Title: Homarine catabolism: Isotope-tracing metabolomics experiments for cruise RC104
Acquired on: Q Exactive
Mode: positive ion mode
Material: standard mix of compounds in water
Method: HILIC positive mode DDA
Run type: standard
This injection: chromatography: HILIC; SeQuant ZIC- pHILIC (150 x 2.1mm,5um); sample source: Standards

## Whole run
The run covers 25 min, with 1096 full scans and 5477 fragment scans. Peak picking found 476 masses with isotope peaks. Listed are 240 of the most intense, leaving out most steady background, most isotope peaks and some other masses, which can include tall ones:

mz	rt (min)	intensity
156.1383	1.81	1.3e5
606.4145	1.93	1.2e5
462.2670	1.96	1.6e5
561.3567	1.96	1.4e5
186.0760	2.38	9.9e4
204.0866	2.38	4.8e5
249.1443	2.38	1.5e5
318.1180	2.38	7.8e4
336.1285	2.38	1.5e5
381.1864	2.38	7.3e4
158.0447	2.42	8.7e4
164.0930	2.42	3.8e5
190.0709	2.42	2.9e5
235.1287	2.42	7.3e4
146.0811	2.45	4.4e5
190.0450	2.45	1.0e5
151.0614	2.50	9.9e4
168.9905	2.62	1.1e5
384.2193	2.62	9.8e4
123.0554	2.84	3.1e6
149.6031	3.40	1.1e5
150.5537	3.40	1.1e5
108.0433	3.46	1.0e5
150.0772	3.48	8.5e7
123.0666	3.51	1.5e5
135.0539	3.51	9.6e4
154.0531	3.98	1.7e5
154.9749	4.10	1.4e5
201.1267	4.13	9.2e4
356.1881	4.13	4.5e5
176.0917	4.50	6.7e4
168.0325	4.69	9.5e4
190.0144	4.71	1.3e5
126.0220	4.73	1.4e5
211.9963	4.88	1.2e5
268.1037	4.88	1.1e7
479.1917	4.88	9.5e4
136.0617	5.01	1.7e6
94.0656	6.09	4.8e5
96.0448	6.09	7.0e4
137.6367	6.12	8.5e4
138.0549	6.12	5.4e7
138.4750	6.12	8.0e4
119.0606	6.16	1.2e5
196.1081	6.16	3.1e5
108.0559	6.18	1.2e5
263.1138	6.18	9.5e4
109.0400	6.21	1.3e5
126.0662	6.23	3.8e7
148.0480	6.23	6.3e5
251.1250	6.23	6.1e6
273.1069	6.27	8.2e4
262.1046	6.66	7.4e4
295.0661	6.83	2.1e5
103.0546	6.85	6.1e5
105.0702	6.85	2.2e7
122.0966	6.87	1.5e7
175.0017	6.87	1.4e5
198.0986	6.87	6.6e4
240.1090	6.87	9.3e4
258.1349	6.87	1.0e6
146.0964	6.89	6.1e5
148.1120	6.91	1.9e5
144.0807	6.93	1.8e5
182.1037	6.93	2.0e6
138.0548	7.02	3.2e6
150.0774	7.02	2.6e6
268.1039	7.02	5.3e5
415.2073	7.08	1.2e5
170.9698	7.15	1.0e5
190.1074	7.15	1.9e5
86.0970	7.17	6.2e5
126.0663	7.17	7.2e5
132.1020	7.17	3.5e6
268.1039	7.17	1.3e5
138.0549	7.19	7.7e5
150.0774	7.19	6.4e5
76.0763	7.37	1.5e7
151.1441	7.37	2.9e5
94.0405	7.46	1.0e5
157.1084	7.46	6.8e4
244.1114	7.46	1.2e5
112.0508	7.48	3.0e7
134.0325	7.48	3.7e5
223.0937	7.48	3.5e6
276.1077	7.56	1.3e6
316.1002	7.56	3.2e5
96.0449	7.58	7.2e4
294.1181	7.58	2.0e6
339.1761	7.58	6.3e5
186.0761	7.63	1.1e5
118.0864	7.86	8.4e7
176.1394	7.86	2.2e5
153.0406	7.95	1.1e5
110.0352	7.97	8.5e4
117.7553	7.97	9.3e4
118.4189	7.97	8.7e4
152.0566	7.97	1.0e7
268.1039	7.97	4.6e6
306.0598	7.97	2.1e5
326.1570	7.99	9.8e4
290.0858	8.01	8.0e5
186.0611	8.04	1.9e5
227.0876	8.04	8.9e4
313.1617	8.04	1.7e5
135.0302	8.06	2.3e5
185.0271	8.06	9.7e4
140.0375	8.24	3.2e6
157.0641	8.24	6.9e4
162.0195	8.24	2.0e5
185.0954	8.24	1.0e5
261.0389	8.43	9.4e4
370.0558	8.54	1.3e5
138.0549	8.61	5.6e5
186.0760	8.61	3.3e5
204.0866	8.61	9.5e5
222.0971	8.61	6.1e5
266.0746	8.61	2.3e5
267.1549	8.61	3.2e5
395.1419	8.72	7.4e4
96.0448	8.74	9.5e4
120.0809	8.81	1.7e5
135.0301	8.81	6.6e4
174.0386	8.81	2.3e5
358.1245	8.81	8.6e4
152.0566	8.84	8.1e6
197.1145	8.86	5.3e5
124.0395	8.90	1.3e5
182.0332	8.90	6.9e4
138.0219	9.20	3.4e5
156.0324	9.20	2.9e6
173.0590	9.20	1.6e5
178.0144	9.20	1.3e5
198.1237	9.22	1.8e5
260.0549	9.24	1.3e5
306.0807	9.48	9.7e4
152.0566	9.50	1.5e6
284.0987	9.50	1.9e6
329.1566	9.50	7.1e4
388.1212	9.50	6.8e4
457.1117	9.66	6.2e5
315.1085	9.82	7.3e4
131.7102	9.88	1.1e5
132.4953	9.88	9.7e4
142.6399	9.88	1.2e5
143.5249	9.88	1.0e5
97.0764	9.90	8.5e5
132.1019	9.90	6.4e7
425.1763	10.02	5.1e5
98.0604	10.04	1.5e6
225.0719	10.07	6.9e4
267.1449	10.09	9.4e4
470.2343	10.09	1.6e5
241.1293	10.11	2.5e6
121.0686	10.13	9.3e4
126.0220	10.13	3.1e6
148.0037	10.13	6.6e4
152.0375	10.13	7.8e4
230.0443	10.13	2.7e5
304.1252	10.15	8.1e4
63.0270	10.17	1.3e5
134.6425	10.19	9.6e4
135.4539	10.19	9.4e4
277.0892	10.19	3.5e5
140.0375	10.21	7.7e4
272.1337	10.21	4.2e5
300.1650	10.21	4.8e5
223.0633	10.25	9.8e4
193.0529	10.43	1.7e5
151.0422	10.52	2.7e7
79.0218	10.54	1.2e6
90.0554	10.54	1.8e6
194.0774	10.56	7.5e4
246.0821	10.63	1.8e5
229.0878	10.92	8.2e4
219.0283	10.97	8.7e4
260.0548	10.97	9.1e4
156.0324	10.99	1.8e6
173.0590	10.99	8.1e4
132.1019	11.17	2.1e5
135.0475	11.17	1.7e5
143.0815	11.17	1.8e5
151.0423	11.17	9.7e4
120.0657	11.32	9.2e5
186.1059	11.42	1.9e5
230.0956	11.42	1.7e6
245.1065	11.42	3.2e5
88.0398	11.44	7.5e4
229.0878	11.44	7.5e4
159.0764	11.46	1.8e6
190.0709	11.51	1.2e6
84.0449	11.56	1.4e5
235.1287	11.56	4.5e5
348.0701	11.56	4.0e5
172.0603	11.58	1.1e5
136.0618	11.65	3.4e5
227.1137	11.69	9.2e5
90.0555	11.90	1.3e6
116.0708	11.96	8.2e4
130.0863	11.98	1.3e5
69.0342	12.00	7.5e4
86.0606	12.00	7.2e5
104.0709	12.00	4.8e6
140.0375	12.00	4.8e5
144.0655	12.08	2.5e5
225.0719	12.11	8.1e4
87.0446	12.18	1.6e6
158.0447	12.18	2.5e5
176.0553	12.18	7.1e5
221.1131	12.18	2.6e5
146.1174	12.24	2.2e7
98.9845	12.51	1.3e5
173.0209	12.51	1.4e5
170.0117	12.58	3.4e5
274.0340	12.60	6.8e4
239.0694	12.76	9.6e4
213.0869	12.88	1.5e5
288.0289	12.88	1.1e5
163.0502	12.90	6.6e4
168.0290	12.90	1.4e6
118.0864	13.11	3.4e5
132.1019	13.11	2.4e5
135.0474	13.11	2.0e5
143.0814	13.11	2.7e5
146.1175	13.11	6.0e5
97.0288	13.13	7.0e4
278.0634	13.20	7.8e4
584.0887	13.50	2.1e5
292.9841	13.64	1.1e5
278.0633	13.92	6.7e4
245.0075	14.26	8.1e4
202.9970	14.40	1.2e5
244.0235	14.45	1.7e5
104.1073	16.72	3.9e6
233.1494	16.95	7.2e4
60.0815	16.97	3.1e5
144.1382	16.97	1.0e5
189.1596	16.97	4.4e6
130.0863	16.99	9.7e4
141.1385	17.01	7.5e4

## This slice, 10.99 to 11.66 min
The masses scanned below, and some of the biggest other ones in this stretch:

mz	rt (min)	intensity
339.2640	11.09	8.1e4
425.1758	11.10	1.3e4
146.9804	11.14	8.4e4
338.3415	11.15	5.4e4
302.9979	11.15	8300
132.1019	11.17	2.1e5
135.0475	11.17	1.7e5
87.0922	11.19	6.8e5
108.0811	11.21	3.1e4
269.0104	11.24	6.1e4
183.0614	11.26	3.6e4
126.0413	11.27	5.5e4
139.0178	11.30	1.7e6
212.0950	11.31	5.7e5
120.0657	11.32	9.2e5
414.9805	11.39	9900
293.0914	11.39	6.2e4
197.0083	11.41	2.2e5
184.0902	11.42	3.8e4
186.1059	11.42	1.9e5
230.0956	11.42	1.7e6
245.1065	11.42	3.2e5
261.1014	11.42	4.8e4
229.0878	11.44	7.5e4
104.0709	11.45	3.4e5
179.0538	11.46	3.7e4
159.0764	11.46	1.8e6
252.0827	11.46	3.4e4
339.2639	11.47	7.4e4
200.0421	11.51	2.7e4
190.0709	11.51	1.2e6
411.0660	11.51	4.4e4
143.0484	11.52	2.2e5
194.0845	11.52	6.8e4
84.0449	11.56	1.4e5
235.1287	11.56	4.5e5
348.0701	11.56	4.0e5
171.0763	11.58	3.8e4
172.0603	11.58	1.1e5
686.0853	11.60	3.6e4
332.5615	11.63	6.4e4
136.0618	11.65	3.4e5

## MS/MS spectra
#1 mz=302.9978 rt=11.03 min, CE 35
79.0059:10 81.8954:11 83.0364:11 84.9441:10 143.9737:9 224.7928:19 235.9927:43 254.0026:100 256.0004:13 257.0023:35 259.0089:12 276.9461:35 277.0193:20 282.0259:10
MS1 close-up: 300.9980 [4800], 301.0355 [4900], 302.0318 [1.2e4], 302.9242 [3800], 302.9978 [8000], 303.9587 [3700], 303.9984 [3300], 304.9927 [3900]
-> Mass differences fit CO2 to 259.0089. No formula scored well. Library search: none.

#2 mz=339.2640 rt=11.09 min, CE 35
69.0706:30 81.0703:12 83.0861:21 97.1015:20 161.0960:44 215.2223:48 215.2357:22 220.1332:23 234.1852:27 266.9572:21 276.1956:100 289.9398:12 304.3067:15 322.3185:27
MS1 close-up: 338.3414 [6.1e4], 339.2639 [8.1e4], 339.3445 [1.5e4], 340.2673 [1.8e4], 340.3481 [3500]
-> Fragments with one fitting formula: 97.1015 C7H13+, 83.0861 C6H11+, 81.0703 C6H9+. No formula scored well. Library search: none.

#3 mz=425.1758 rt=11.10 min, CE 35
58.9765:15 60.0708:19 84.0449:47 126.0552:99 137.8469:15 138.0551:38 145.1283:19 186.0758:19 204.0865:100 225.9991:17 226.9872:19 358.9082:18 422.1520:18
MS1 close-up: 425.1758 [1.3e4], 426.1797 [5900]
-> Fragments with one fitting formula: 138.0551 C7H8NO2+, 126.0552 C6H8NO2+, 84.0449 C4H6NO+. Possible markers: 84.0449 (glutamate or glutamine fragment). No formula scored well. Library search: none.

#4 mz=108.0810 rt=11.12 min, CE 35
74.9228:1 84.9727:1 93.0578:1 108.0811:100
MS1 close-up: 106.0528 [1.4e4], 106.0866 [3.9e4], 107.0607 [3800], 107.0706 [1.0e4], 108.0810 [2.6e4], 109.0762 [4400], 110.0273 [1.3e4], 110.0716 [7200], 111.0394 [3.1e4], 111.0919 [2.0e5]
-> Tentative composition C7H10N+. A better scan would help confirm this.

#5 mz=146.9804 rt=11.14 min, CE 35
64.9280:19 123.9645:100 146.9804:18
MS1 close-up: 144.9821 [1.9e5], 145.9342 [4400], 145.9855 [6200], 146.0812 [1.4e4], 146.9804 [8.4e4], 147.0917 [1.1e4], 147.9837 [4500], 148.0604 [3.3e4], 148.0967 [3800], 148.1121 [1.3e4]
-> Reads as magnesium adduct ion (MgC2H4N2O2Cl+). Estimated probability 0.69.

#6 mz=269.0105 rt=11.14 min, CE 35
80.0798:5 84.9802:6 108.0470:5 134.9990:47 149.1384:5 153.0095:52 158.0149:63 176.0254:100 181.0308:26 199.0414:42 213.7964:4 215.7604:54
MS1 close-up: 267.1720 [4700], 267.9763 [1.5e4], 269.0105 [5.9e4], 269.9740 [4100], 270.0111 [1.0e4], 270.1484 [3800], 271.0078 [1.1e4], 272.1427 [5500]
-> Reads as metal adduct ion. Estimated probability 0.51.

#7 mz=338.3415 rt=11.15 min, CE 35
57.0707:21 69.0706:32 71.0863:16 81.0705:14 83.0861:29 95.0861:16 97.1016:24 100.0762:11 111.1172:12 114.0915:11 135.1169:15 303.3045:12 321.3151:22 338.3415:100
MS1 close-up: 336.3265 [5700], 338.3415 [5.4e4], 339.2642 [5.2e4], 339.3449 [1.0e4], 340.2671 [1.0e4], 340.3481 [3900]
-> Likely the lipid FA 22:1 amide (C22H43NO, [M+H]+). Estimated probability 0.85.
Peak assignments:
m/z 57.0707 C4H9+
m/z 69.0706 C5H9+
m/z 71.0863 C5H11+
m/z 81.0705 C6H9+
m/z 83.0861 C6H11+
m/z 95.0861 C7H11+
m/z 97.1016 C7H13+
m/z 100.0762 C5H10NO+
m/z 111.1172 C8H15+
m/z 114.0915 C6H12NO+
m/z 135.1169 C10H15+
m/z 303.3045 C22H39+ (loss of H2O + NH3)
m/z 321.3151 C22H41O+ (loss of NH3)
m/z 338.3415 precursor

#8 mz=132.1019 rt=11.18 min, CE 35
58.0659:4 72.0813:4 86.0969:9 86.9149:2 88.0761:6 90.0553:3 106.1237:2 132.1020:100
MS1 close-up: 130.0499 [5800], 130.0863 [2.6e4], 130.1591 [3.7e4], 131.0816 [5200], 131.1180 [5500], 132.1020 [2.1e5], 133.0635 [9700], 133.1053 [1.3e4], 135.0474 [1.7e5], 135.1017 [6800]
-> Ion C6H14NO2+, likely [M+H]+ of C6H13NO2; structure open. Estimated probability 0.86.
Peak assignments:
m/z 58.0659 C3H8N+ (loss of C3H6O2)
m/z 72.0813 C4H10N+ (loss of C2H4O2)
m/z 86.0969 C5H12N+ (loss of CH2O2)
m/z 88.0761 C4H10NO+ (loss of C2H4O)
m/z 90.0553 C3H8NO2+ (loss of C3H6)
m/z 132.1020 precursor
Candidates for C6H13NO2 [M+H]+, with the chance of each:
2-(propylamino)propanoic acid, CCCNC(C)C(=O)O, p=21%
not listed, p=79%

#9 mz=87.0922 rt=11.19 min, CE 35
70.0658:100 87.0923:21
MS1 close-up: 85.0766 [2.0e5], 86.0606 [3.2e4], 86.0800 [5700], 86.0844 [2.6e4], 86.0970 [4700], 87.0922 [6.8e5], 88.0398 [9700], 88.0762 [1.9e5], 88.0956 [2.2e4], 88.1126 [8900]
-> Ion C4H11N2+, likely [M+H]+ of C4H10N2; structure open. Estimated probability 0.85.
Peak assignments:
m/z 70.0658 C4H8N+ (loss of NH3)
m/z 87.0923 precursor
Candidates for C4H10N2 [M+H]+, with the chance of each:
2-methylprop-1-ene-1,1-diamine, CC(C)=C(N)N, p=11%
1-imino-2-methylpropan-2-amine, CC(C)(N)C=N, p=4%
but-3-ene-1,1-diamine, C=CCC(N)N, p=4%
2-(methylideneamino)propan-2-amine, C=NC(C)(C)N, p=4%
pyrrolidin-3-amine, NC1CCNC1, p=3%
not listed, p=74%

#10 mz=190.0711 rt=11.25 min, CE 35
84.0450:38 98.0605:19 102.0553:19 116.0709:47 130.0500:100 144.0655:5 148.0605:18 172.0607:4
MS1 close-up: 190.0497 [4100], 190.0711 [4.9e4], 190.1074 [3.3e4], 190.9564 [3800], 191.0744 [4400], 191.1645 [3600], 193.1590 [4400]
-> [M+H]+ of C7H11NO5; a weak lead is N-acetyl-dl-glutamic acid, CC(=O)NC(CCC(=O)O)C(=O)O or something close to it. Estimated probability 0.60.
Peak assignments:
m/z 84.0450 C4H6NO+
m/z 98.0605 C5H8NO+ (loss of C2H4O4)
m/z 102.0553 C4H8NO2+ (loss of C3H4O3)
m/z 116.0709 C5H10NO2+ (loss of C2H2O3)
m/z 130.0500 C5H8NO3+ (loss of C2H4O2)
m/z 144.0655 C6H10NO3+ (loss of CH2O2)
m/z 148.0605 C5H10NO4+ (loss of C2H2O)
m/z 172.0607 C7H10NO4+ (loss of H2O)
Candidates for C7H11NO5 [M+H]+, with the chance of each:
N-acetyl-dl-glutamic acid, CC(=O)NC(CCC(=O)O)C(=O)O, p=36%
not listed, p=64%

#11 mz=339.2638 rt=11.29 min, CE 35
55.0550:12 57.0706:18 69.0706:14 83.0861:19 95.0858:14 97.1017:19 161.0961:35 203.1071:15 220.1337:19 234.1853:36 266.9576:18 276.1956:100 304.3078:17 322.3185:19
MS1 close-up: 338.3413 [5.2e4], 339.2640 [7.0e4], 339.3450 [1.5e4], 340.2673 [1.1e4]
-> Fragments with one fitting formula: 97.1017 C7H13+, 95.0858 C7H11+, 83.0861 C6H11+. No formula scored well. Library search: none.

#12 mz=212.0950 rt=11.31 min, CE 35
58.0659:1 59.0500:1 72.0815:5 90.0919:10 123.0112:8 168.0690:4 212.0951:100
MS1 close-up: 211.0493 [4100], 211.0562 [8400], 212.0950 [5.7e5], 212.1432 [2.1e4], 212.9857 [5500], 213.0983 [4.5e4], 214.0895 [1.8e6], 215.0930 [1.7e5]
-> The ion is C7H18NO4S+. Estimated probability 1.00. Class: Organic sulfonic acids and derivatives.
Peak assignments:
m/z 58.0659 C3H8N+
m/z 59.0500 C3H7O+
m/z 72.0815 C4H10N+
m/z 90.0919 C4H12NO+
m/z 123.0112 C3H7O3S+ (loss of C4H11NO)
m/z 168.0690 C5H14NO3S+ (loss of C2H4O)
m/z 212.0951 precursor

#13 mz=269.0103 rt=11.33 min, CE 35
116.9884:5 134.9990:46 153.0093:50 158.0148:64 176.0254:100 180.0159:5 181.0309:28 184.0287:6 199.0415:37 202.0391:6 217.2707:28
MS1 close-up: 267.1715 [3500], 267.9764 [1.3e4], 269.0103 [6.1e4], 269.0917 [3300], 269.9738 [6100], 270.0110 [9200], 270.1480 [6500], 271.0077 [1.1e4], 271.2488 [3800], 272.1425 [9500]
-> Reads as metal adduct ion. Estimated probability 0.51.

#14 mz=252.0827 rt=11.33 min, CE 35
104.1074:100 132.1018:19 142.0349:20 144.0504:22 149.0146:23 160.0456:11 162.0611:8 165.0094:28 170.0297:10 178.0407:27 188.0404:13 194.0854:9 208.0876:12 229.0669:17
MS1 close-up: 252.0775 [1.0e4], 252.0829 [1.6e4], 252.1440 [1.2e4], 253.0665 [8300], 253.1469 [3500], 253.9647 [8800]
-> Fragments with one fitting formula: 132.1018 C6H14NO2+. No formula scored well. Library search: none. The spectrum may be mixed.

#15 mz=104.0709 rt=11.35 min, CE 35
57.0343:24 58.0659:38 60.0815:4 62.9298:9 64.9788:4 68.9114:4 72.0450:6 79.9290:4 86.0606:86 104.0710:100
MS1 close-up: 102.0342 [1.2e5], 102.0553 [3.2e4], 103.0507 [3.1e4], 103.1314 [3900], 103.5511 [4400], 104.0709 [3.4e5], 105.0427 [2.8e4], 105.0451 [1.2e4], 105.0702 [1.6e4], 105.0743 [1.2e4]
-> Likely 3-aminoisobutanoic acid, CC(CN)C(=O)O (C4H9NO2, [M+H]+). Estimated probability 0.78.
Peak assignments:
m/z 57.0343 C3H5O+ (loss of CH5NO)
m/z 58.0659 C3H8N+ (loss of CH2O2)
m/z 60.0815 C3H10N+ (loss of CO2)
m/z 72.0450 C3H6NO+ (loss of CH4O)
m/z 86.0606 C4H8NO+ (loss of H2O)
m/z 104.0710 precursor
Candidates for C4H9NO2 [M+H]+, with the chance of each:
3-aminoisobutanoic acid, CC(CN)C(=O)O, p=78%
not listed, p=22%

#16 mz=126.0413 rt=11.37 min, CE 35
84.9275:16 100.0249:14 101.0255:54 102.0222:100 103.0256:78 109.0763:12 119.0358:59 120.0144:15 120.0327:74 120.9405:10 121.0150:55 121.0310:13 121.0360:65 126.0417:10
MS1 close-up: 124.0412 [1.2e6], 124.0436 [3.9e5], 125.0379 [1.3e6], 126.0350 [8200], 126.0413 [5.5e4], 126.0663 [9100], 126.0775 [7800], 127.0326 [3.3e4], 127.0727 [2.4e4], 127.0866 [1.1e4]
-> No formula scored well. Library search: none.

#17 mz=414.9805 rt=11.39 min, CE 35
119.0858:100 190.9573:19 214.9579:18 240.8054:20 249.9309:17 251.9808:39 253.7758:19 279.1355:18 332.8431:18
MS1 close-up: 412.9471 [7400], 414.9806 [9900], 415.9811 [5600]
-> Reads as inorganic or metal-containing ion. Estimated probability 0.65.

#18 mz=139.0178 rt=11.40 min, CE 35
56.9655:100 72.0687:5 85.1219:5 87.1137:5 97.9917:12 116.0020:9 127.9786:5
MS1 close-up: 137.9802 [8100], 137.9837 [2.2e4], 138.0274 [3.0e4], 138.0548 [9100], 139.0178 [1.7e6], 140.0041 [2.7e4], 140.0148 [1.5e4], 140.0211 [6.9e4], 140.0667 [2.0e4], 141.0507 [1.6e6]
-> Reads as calcium adduct ion (CaC4H7N2O+). A better scan would help confirm this. Estimated probability 0.91.

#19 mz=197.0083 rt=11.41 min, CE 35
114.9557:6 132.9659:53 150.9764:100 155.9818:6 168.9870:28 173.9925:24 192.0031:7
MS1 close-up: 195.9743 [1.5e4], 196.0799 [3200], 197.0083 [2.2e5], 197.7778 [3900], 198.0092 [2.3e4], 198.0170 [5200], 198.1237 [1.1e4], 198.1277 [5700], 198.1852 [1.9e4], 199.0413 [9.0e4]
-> Reads as inorganic or metal-containing ion. Estimated probability 0.80.

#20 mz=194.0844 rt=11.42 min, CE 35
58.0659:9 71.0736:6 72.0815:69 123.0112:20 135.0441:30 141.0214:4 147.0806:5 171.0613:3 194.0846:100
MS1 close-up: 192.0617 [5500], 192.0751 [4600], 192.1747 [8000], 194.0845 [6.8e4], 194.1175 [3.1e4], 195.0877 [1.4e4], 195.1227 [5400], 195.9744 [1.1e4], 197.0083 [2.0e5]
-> Tentative composition C7H16NO3S+. Estimated probability 0.77.
Peak assignments:
m/z 58.0659 C3H8N+
m/z 72.0815 C4H10N+
m/z 123.0112 C3H7O3S+ (loss of C4H9N)
m/z 194.0846 precursor

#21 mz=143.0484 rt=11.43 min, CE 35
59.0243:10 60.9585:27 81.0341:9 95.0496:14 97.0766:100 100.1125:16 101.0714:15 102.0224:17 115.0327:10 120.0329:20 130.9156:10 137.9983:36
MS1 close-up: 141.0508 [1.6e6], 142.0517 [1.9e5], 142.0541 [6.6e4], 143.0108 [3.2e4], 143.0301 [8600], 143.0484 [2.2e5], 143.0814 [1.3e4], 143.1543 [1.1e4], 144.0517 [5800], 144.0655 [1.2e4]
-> Tentative composition C2H11N2O3S+. Another ion of the same compound would help confirm this.

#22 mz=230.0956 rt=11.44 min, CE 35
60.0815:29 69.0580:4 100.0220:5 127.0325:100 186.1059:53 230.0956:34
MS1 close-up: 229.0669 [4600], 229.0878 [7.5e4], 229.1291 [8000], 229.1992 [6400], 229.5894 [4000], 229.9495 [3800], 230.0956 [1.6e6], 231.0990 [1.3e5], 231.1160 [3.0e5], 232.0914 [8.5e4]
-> C9H15N3O2S, seen as [M+H]+. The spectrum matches Ergothioneine, C[N+](C)(C)C(Cc1c[nH]c(=S)[nH]1)C(=O)[O-] (MSI level 2).
Peak assignments:
m/z 60.0815 C3H10N+ protonated trimethylamine
m/z 100.0220 C4H6NS+
m/z 127.0325 C5H7N2S+
m/z 186.1059 C8H16N3S+ (loss of CO2)
m/z 230.0956 precursor

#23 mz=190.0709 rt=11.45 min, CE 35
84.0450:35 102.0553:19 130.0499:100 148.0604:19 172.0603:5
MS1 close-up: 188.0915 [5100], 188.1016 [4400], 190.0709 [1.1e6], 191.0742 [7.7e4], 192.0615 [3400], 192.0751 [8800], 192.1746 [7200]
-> N-acetyl-dl-glutamic acid, C7H11NO5, [M+H]+, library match (level 2). SMILES CC(O)=NC(CCC(=O)O)C(=O)O.
Peak assignments:
m/z 84.0450 C4H6NO+
m/z 102.0553 C4H8NO2+ (loss of C3H4O3)
m/z 130.0499 C5H8NO3+ (piece *CC(N=C(C)O)C(=O)O)
m/z 148.0604 C5H10NO4+ (loss of C2H2O)
m/z 172.0603 C7H10NO4+ (loss of H2O)

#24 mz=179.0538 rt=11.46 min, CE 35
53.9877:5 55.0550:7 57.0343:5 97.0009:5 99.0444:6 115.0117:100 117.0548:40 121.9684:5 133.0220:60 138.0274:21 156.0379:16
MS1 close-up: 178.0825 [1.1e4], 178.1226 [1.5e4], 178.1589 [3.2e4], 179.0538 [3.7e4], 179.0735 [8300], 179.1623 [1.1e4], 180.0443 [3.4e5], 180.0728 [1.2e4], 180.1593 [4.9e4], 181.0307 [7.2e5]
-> Fragments with one fitting formula: 117.0548 C5H9O3+, 99.0444 C5H7O2+. No formula scored well. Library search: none.

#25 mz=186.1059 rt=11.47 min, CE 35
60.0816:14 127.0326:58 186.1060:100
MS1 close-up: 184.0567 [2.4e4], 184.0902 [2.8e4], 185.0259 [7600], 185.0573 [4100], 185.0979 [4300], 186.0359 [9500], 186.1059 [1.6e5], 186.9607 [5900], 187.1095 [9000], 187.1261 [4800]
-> Appears at about the same time as scan 22, which has this ion among its fragments, so it may be a piece formed before the scan. From this scan alone: The ion is C8H16N3S+. Possibly formed in the source. Estimated probability 1.00.
Peak assignments:
m/z 60.0816 C3H10N+
m/z 127.0326 C5H7N2S+ (loss of C3H9N)
m/z 186.1060 precursor

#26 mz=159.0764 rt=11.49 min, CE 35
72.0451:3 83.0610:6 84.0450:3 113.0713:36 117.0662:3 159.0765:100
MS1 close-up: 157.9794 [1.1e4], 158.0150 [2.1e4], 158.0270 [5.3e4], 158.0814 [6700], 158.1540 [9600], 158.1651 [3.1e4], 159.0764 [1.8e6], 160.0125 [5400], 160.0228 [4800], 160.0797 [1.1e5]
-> [M+H]+ of 5-hydroxyectoine (C6H10N2O3); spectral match. CC1=NC(C(=O)O)C(O)CN1. Class: Carboxylic acids and derivatives.
Peak assignments:
m/z 72.0451 C3H6NO+ (loss of C3H5NO2)
m/z 83.0610 C4H7N2+ (loss of C2H4O3)
m/z 84.0450 C4H6NO+ (loss of C2H5NO2)
m/z 113.0713 C5H9N2O+ (loss of CH2O2)
m/z 117.0662 C4H9N2O2+ (loss of C2H2O)
m/z 159.0765 precursor

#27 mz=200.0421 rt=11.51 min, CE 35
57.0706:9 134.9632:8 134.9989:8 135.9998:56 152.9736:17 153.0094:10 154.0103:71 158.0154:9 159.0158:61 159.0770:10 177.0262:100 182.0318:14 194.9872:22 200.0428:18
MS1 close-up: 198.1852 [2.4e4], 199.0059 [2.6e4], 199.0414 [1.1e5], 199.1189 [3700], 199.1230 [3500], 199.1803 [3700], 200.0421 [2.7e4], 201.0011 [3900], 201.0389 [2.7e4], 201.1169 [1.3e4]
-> Mass differences fit H2O to 182.0318. No formula scored well. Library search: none.

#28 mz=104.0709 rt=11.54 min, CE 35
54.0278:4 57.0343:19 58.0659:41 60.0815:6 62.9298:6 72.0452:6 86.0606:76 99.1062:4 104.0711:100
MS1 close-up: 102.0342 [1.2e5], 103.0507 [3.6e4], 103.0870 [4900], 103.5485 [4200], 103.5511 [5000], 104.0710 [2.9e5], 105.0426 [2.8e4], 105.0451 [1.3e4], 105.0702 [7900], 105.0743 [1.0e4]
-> Likely 3-aminoisobutanoic acid, CC(CN)C(=O)O (C4H9NO2, [M+H]+). Estimated probability 0.78.
Peak assignments:
m/z 57.0343 C3H5O+ (loss of CH5NO)
m/z 58.0659 C3H8N+ (loss of CH2O2)
m/z 60.0815 C3H10N+ (loss of CO2)
m/z 72.0452 C3H6NO+ (loss of CH4O)
m/z 86.0606 C4H8NO+ (loss of H2O)
m/z 104.0711 precursor
Candidates for C4H9NO2 [M+H]+, with the chance of each:
3-aminoisobutanoic acid, CC(CN)C(=O)O, p=78%
not listed, p=22%

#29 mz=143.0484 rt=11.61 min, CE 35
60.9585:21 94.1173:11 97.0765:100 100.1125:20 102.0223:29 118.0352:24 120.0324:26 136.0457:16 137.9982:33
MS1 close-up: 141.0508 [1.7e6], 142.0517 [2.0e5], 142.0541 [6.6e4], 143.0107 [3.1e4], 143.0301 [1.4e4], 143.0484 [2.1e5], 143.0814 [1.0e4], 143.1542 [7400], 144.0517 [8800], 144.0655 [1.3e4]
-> The ion is C2H11N2O3S+. Another ion of the same compound would help confirm this.

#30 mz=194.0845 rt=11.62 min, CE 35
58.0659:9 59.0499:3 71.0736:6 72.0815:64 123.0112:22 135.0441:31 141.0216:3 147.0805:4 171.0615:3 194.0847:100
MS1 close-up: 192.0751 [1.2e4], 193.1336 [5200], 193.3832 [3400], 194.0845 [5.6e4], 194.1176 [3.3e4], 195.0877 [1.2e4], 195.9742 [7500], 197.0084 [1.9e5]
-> Tentative composition C7H16NO3S+. Estimated probability 0.77.
Peak assignments:
m/z 58.0659 C3H8N+
m/z 59.0499 C3H7O+
m/z 72.0815 C4H10N+
m/z 123.0112 C3H7O3S+ (loss of C4H9N)
m/z 194.0847 precursor

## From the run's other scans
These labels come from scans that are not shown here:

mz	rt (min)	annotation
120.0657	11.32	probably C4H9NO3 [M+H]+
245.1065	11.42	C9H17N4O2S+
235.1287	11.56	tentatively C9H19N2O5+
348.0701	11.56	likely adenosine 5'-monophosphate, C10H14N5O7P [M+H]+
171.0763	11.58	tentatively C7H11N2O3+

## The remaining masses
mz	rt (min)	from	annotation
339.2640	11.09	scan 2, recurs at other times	unknown (perhaps background, or a peak's tail)
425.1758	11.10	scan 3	unknown
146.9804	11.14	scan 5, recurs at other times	probably a magnesium adduct ion (perhaps background, or a peak's tail)
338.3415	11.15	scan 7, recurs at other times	likely FA 22:1 amide, C22H43NO [M+H]+, usually a lab contaminant (perhaps background, or a peak's tail)
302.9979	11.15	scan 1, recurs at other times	unknown (perhaps background, or a peak's tail)
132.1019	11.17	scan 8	probably C6H13NO2 [M+H]+
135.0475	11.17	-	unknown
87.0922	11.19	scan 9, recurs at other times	probably C4H10N2 [M+H]+ (perhaps background, or a peak's tail)
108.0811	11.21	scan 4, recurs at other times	tentatively C7H10N+ (perhaps background, or a peak's tail)
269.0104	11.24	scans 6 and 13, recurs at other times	probably a metal adduct ion (perhaps background, or a peak's tail)
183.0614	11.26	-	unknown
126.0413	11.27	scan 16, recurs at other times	unknown (perhaps background, or a peak's tail)
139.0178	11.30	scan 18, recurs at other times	probably a calcium adduct ion (perhaps background, or a peak's tail)
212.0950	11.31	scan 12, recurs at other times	C7H18NO4S+ (perhaps background, or a peak's tail)
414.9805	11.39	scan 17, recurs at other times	probably an inorganic or metal-containing ion (perhaps background, or a peak's tail)
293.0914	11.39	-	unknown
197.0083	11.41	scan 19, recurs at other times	probably an inorganic or metal-containing ion (perhaps background, or a peak's tail)
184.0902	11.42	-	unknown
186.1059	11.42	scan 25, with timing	C8H16N3S+, probably an in-source fragment of the molecule that gives 230.0956 (putatively Ergothioneine)
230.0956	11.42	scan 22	putatively Ergothioneine, C9H15N3O2S [M+H]+
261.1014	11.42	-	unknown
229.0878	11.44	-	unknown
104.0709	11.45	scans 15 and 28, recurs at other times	likely 3-aminoisobutanoic acid, C4H9NO2 [M+H]+ (perhaps background, or a peak's tail)
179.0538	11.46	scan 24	unknown
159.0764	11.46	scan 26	putatively 5-hydroxyectoine, C6H10N2O3 [M+H]+
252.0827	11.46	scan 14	unknown
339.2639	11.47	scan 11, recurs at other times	unknown (perhaps background, or a peak's tail)
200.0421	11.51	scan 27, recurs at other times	unknown (perhaps background, or a peak's tail)
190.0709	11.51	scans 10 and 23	putatively N-acetyl-dl-glutamic acid, C7H11NO5 [M+H]+
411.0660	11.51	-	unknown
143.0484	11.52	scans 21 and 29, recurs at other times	tentatively C2H11N2O3S+ (perhaps background, or a peak's tail)
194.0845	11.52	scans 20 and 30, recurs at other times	tentatively C7H16NO3S+ (perhaps background, or a peak's tail)
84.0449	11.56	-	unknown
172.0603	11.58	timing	probably [M+H-H2O]+ of the molecule that gives 190.0709 (putatively N-acetyl-dl-glutamic acid)
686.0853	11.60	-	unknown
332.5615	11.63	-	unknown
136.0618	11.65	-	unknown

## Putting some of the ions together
- At 11.42 min, 2 masses probably come from one molecule, putatively Ergothioneine (C9H15N3O2S): 230.0956 [M+H]+ and 186.1059 fragment.
- At 11.51 min, 2 masses probably come from one molecule, putatively N-acetyl-dl-glutamic acid (C7H11NO5): 190.0709 [M+H]+ and 172.0603 [M+H-H2O]+.